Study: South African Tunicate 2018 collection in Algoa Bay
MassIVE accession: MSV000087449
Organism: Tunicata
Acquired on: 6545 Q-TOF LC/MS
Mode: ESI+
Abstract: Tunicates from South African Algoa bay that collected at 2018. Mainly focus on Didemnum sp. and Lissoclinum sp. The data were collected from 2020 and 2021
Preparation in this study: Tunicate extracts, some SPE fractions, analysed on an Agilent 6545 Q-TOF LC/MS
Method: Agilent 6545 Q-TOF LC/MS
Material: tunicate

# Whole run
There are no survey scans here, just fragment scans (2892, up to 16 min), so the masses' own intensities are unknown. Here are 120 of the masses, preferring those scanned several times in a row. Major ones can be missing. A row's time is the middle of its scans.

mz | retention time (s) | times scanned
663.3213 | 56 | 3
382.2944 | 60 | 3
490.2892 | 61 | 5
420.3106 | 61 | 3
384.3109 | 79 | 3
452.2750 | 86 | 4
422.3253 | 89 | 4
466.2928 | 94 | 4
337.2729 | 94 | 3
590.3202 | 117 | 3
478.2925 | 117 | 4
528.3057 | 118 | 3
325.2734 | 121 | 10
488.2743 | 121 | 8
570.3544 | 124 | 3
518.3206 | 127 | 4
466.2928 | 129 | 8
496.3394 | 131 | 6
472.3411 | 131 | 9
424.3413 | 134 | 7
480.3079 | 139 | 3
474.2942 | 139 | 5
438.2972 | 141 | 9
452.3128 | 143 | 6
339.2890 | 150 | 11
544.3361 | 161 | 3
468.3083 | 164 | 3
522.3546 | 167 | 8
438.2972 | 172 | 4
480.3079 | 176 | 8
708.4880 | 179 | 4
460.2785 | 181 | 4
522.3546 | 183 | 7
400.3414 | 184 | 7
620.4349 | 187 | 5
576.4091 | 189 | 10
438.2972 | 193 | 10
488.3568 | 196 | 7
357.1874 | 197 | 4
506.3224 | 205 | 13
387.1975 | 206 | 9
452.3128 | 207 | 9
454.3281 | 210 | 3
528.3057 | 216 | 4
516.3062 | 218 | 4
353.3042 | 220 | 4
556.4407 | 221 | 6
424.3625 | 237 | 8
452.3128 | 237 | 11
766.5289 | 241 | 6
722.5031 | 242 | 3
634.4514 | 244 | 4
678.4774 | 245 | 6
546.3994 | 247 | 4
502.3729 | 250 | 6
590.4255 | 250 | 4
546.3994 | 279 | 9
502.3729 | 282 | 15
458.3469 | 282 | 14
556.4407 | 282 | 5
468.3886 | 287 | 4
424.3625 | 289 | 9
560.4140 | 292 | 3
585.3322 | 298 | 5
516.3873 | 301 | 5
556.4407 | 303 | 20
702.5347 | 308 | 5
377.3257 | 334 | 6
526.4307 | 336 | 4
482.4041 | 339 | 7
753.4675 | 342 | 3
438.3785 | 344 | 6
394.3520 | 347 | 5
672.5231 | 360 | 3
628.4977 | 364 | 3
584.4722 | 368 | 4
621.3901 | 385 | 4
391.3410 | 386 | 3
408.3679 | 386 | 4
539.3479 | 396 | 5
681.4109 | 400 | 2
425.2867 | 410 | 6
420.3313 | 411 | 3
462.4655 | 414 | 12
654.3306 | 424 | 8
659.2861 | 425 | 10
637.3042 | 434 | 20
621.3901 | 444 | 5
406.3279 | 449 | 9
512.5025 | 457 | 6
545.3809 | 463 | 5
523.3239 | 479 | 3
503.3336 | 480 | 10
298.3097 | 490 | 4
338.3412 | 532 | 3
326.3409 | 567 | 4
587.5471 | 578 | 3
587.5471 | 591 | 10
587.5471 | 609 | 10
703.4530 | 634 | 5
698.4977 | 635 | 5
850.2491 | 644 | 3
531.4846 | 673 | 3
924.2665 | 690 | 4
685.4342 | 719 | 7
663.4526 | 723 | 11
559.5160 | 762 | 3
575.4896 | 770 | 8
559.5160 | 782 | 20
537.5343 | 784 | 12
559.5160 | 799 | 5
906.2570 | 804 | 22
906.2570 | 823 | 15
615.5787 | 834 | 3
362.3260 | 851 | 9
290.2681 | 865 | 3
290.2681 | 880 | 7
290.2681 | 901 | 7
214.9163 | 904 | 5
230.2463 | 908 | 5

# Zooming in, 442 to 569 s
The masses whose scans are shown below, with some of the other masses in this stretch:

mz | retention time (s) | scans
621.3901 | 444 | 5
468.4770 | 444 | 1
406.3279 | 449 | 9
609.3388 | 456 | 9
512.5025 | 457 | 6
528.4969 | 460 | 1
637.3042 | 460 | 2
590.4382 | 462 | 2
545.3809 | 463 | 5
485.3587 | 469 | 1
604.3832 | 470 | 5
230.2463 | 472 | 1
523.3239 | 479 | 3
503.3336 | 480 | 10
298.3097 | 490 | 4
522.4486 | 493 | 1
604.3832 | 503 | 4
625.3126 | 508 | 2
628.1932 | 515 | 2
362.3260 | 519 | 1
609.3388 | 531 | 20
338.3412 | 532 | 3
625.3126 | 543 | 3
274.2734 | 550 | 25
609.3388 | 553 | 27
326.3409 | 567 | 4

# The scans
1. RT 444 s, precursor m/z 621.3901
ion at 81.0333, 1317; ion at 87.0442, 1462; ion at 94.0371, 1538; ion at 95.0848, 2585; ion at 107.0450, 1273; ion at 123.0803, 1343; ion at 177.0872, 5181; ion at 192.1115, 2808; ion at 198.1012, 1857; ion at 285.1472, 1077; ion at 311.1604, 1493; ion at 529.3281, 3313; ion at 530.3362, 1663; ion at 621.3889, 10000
Fragments with one fitting formula: 95.0848 C7H11+, 87.0442 C4H7O2+. No confident formula. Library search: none.

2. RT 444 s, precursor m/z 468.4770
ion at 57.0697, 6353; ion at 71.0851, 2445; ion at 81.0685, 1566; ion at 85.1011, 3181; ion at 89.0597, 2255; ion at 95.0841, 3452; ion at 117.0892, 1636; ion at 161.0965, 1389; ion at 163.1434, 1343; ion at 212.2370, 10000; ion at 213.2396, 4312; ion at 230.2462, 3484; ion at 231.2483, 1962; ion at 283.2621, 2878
Tentative composition C30H62NO2+. A better scan would help confirm this. Estimated probability 0.81.

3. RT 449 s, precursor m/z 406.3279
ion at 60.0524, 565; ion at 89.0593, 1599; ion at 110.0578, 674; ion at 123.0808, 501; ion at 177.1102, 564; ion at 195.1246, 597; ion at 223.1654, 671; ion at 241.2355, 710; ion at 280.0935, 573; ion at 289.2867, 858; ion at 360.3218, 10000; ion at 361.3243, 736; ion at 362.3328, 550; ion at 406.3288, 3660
Mass differences fit CH2O2 to 360.3218. Tentative composition C23H45NNaO3+. Another ion of the same compound would help confirm this. Estimated probability 0.51.

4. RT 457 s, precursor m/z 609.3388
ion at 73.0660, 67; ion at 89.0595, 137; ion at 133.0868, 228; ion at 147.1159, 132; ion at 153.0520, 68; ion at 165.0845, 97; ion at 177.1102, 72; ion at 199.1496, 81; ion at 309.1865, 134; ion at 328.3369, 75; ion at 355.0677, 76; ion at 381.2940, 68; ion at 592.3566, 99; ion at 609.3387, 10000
Tentative composition C34H50NaO8+. A better scan would help confirm this.

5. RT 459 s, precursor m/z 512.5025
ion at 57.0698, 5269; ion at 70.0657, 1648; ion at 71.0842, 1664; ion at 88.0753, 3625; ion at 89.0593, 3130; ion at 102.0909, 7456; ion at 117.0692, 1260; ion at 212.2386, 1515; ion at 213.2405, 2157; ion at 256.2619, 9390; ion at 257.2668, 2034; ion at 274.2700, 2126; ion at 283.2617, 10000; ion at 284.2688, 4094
Assigned product ions: 283.2617 C18H35O2+, 256.2619 C16H34NO+, 102.0909 C5H12NO+, 88.0753 C4H10NO+, 70.0657 C4H8N+, 57.0698 C4H9+. Tentative composition C32H66NO3+. Estimated probability 0.77. Likely class: Fatty Acyls.

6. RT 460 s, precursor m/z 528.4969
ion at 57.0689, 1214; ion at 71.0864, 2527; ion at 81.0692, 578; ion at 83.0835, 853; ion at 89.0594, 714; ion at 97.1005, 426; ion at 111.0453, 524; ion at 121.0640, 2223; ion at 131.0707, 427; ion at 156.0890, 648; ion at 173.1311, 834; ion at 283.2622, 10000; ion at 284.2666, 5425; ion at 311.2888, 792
Composition C32H66NO4+; not identified further. Estimated probability 0.91. Likely class: Fatty Acyls. A better scan would help confirm this.

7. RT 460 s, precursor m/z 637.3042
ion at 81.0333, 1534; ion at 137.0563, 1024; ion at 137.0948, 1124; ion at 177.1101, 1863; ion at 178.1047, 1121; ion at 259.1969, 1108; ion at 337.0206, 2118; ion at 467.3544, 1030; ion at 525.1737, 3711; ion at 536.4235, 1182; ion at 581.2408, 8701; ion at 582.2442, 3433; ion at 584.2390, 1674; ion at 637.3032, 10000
Mass differences fit C4H8 to 581.2408. Tentative composition C23H46N6NaO13+. A better scan would help confirm this. Estimated probability 0.74.

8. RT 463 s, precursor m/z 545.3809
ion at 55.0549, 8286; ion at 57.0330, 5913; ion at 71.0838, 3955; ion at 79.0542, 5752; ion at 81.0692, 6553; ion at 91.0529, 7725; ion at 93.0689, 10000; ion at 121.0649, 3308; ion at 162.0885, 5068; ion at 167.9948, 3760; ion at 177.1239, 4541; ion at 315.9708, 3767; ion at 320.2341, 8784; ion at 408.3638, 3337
Fragments with one fitting formula: 93.0689 C7H9+, 81.0692 C6H9+, 79.0542 C6H7+, 57.0330 C3H5O+, 55.0549 C4H7+. No confident formula. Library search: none.

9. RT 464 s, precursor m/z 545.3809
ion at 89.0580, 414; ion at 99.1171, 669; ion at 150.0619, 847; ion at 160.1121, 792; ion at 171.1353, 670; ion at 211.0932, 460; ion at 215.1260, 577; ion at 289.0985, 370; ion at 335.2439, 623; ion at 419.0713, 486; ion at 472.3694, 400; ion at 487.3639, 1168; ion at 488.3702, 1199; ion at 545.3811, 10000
Fragments with one fitting formula: 160.1121 C11H14N+, 99.1171 C7H15+. No confident formula. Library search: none.

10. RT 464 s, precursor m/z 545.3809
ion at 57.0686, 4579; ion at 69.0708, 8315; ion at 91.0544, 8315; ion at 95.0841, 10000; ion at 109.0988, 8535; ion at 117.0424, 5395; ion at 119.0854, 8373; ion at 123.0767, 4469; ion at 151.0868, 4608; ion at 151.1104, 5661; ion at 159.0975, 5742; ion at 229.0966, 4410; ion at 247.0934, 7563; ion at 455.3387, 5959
Tentative composition C28H53N2O8+. The call may need more than this one scan. Estimated probability 0.51.

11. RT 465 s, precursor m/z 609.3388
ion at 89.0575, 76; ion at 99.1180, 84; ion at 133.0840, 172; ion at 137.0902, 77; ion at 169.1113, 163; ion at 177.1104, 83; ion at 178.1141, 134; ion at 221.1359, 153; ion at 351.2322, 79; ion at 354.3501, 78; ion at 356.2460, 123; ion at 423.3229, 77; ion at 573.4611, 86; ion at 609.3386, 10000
Tentative composition C34H50NaO8+. A better scan would help confirm this.

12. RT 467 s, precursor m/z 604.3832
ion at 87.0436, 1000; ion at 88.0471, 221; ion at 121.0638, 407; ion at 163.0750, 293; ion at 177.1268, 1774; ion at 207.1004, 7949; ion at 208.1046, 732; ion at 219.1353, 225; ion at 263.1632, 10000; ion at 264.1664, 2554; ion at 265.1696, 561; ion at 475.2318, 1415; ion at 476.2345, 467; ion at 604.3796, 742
Likely Cc1cc(CCC(=O)OCCOCCOCCOC(=O)CCc2cc(C)c(O)c(C(C)(C)C)c2)cc(C(C)(C)C)c1O (C34H50O8, [M+NH4]+). Estimated probability 0.74. Likely class: Benzene and substituted derivatives.
Ranked candidates for C34H50O8 [M+NH4]+: Cc1cc(CCC(=O)OCCOCCOCCOC(=O)CCc2cc(C)c(O)c(C(C)(C)C)c2)cc(C(C)(C)C)c1O 0.74 | Cc1cc(O)c(C(C)(C)C)cc1CCC(=O)OCCOCCOCCOC(=O)CCc1cc(C(C)(C)C)c(O)cc1C 0.05 | none of these 0.21

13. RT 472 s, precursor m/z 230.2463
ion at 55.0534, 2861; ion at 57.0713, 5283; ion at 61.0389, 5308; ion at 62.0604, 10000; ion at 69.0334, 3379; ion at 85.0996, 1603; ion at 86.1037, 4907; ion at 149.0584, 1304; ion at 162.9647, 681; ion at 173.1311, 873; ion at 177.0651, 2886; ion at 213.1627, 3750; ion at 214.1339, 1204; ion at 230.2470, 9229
Tentative composition C14H32NO+. Possibly formed in the source.

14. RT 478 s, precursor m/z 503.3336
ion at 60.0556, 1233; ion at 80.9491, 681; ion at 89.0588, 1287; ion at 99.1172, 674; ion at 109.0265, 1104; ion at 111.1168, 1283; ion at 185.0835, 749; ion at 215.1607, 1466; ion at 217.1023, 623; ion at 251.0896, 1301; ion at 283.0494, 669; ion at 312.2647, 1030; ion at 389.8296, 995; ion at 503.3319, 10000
Tentative composition C28H48NaO6+. A better scan would help confirm this. Estimated probability 0.71.

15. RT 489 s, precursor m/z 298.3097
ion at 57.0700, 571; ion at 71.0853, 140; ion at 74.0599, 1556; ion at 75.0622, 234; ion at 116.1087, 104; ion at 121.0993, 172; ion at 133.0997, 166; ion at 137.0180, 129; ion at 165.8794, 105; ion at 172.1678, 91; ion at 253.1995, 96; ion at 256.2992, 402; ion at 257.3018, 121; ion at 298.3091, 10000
Mass differences fit C2H2O to 256.2992. Likely formula C19H39NO ([M+H]+, ion C19H40NO+). A better scan would help confirm this. Estimated probability 0.79.
Ranked candidates for C19H39NO [M+H]+: nonadecanamide, CCCCCCCCCCCCCCCCCCC(N)=O 0.34 | none of these 0.66

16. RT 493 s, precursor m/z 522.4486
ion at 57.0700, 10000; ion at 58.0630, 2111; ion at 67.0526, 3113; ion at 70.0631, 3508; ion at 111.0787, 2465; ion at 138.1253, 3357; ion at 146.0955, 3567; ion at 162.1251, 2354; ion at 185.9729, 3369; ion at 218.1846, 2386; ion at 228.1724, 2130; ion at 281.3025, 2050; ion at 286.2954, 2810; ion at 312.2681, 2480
Likely formula C30H61NO4 ([M+Na]+, ion C30H61NNaO4+). Another ion of the same compound would help confirm this. Estimated probability 0.83.

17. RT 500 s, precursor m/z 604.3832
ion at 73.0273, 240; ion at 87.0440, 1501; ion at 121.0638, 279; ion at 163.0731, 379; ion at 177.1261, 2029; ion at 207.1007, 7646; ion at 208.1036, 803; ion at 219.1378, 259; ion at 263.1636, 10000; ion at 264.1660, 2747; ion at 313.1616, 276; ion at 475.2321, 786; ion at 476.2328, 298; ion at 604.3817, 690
Assigned ions: 263.1636 C16H23O3+, 207.1007 C12H15O3+, 87.0440 C4H7O2+. Likely Cc1cc(CCC(=O)OCCOCCOCCOC(=O)CCc2cc(C)c(O)c(C(C)(C)C)c2)cc(C(C)(C)C)c1O (C34H50O8, [M+NH4]+). Estimated probability 0.74. Likely class: Benzene and substituted derivatives.
Ranked candidates for C34H50O8 [M+NH4]+: Cc1cc(CCC(=O)OCCOCCOCCOC(=O)CCc2cc(C)c(O)c(C(C)(C)C)c2)cc(C(C)(C)C)c1O 0.74 | Cc1cc(O)c(C(C)(C)C)cc1CCC(=O)OCCOCCOCCOC(=O)CCc1cc(C(C)(C)C)c(O)cc1C 0.05 | none of these 0.21

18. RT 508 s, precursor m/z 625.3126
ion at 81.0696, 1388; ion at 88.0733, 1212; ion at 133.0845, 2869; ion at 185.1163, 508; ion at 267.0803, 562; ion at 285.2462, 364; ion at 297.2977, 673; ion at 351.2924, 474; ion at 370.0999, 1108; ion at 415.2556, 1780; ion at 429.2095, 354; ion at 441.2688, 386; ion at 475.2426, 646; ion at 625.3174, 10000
Tentative composition C34H50KO8+. Another ion of the same compound would help confirm this.

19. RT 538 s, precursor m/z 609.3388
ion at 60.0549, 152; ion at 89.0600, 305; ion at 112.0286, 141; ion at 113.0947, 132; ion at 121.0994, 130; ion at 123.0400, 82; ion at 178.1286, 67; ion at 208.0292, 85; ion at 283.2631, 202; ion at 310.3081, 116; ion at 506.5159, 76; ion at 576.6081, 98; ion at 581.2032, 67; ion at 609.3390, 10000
Tentative composition C34H50NaO8+. A better scan would help confirm this.

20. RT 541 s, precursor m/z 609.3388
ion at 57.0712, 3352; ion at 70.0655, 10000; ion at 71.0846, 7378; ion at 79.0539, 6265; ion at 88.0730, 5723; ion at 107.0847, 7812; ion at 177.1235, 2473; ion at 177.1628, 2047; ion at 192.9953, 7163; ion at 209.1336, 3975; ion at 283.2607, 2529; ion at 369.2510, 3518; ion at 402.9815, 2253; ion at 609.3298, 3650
Fragments with one fitting formula: 107.0847 C8H11+, 79.0539 C6H7+, 71.0846 C5H11+, 70.0655 C4H8N+. No confident formula. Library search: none.

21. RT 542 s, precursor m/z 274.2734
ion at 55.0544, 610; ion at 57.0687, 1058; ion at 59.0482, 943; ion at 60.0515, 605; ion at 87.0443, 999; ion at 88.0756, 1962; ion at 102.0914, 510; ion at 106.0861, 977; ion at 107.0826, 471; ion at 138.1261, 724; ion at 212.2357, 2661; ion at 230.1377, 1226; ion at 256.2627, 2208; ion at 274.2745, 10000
Mass differences fit H2O to 256.2627. Assigned product ions: 256.2627 C16H34NO+, 106.0861 C4H12NO2+, 88.0756 C4H10NO+, 87.0443 C4H7O2+. Composition C16H36NO2+; not identified further. Estimated probability 0.99.

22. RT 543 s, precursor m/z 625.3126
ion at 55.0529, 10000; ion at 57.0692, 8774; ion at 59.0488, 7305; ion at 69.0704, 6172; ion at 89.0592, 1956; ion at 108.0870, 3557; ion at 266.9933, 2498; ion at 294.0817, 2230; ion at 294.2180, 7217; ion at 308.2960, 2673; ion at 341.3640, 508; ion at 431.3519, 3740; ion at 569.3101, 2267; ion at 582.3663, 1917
Tentative composition C34H50KO8+. Another ion of the same compound would help confirm this. Estimated probability 0.58.

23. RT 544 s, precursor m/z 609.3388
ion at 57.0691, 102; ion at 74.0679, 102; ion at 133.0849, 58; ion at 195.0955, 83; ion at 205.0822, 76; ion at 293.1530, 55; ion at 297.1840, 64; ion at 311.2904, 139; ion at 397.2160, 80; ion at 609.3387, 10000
Tentative composition C34H50NaO8+. A better scan would help confirm this.

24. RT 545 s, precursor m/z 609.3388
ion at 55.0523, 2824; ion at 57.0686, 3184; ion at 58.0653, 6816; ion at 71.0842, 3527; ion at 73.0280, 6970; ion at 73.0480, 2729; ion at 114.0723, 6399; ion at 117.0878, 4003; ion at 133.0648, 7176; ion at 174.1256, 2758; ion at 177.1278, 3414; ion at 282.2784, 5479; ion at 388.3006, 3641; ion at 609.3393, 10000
Tentative composition C34H50NaO8+. A better scan would help confirm this.

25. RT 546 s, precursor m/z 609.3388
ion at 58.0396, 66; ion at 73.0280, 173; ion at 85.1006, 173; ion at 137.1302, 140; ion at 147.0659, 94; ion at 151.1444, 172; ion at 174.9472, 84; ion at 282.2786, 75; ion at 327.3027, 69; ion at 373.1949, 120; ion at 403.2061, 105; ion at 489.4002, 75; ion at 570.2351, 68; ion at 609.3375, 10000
Tentative composition C34H50NaO8+. A better scan would help confirm this.

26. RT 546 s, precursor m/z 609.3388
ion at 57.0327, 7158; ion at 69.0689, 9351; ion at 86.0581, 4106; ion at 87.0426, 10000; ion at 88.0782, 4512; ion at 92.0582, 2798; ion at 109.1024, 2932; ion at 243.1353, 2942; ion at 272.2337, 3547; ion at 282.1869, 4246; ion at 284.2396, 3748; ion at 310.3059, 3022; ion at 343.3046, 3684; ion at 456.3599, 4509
Tentative composition C34H50NaO8+. A better scan would help confirm this.

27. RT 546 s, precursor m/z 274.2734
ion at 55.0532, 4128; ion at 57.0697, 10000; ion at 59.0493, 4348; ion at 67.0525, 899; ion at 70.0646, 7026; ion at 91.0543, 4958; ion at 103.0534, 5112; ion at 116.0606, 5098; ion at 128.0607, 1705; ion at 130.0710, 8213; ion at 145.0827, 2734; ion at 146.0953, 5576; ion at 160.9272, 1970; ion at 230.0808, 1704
Peaks explained: 59.0493 C3H7O+, 57.0697 C4H9+, 55.0532 C4H7+. Tentative composition C16H36NO2+.

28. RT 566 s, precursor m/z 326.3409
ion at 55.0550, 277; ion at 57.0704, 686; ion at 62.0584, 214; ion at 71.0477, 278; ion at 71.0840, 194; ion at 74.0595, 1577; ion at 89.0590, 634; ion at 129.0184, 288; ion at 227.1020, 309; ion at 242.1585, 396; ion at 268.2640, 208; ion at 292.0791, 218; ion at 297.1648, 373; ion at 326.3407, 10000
Likely formula C21H43NO ([M+H]+, ion C21H44NO+). A better scan would help confirm this. Estimated probability 0.87.
Ranked candidates for C21H43NO [M+H]+: N-methyl-N-octadecylacetamide, CCCCCCCCCCCCCCCCCCN(C)C(C)=O 0.44 | none of these 0.56

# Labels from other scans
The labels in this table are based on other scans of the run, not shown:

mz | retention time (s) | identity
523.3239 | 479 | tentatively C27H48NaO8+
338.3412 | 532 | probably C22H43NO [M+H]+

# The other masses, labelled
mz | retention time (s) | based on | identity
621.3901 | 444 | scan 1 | unassigned
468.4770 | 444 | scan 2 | tentatively C30H62NO2+
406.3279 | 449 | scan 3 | tentatively C23H45NNaO3+
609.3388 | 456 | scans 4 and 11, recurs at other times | tentatively C34H50NaO8+ (perhaps background, or a peak's tail)
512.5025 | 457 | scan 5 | tentatively C32H66NO3+
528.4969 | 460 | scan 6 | probably C32H66NO4+
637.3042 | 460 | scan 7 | tentatively C23H46N6NaO13+
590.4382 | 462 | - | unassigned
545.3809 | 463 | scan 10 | tentatively C28H53N2O8+
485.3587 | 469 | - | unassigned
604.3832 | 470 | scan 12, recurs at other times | likely Cc1cc(CCC(=O)OCCOCCOCCOC(=O)CCc2cc(C)c(O)c(C(C)(C)C)c2)cc(C(C)(C)C)c1O, C34H50O8 [M+NH4]+, usually a lab contaminant (perhaps background, or a peak's tail)
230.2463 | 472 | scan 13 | tentatively C14H32NO+
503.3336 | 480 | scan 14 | tentatively C28H48NaO6+
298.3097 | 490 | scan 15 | probably C19H39NO [M+H]+
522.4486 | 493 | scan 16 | probably C30H61NO4 [M+Na]+
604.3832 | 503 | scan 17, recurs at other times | likely Cc1cc(CCC(=O)OCCOCCOCCOC(=O)CCc2cc(C)c(O)c(C(C)(C)C)c2)cc(C(C)(C)C)c1O, C34H50O8 [M+NH4]+, usually a lab contaminant (perhaps background, or a peak's tail)
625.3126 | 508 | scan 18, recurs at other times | tentatively C34H50KO8+ (perhaps background, or a peak's tail)
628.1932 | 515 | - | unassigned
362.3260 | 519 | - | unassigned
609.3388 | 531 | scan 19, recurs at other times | tentatively C34H50NaO8+ (perhaps background, or a peak's tail)
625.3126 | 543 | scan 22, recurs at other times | tentatively C34H50KO8+ (perhaps background, or a peak's tail)
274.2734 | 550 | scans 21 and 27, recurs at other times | C16H36NO2+ (perhaps background, or a peak's tail)
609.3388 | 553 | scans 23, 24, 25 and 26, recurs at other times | tentatively C34H50NaO8+ (perhaps background, or a peak's tail)
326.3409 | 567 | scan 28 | probably C21H43NO [M+H]+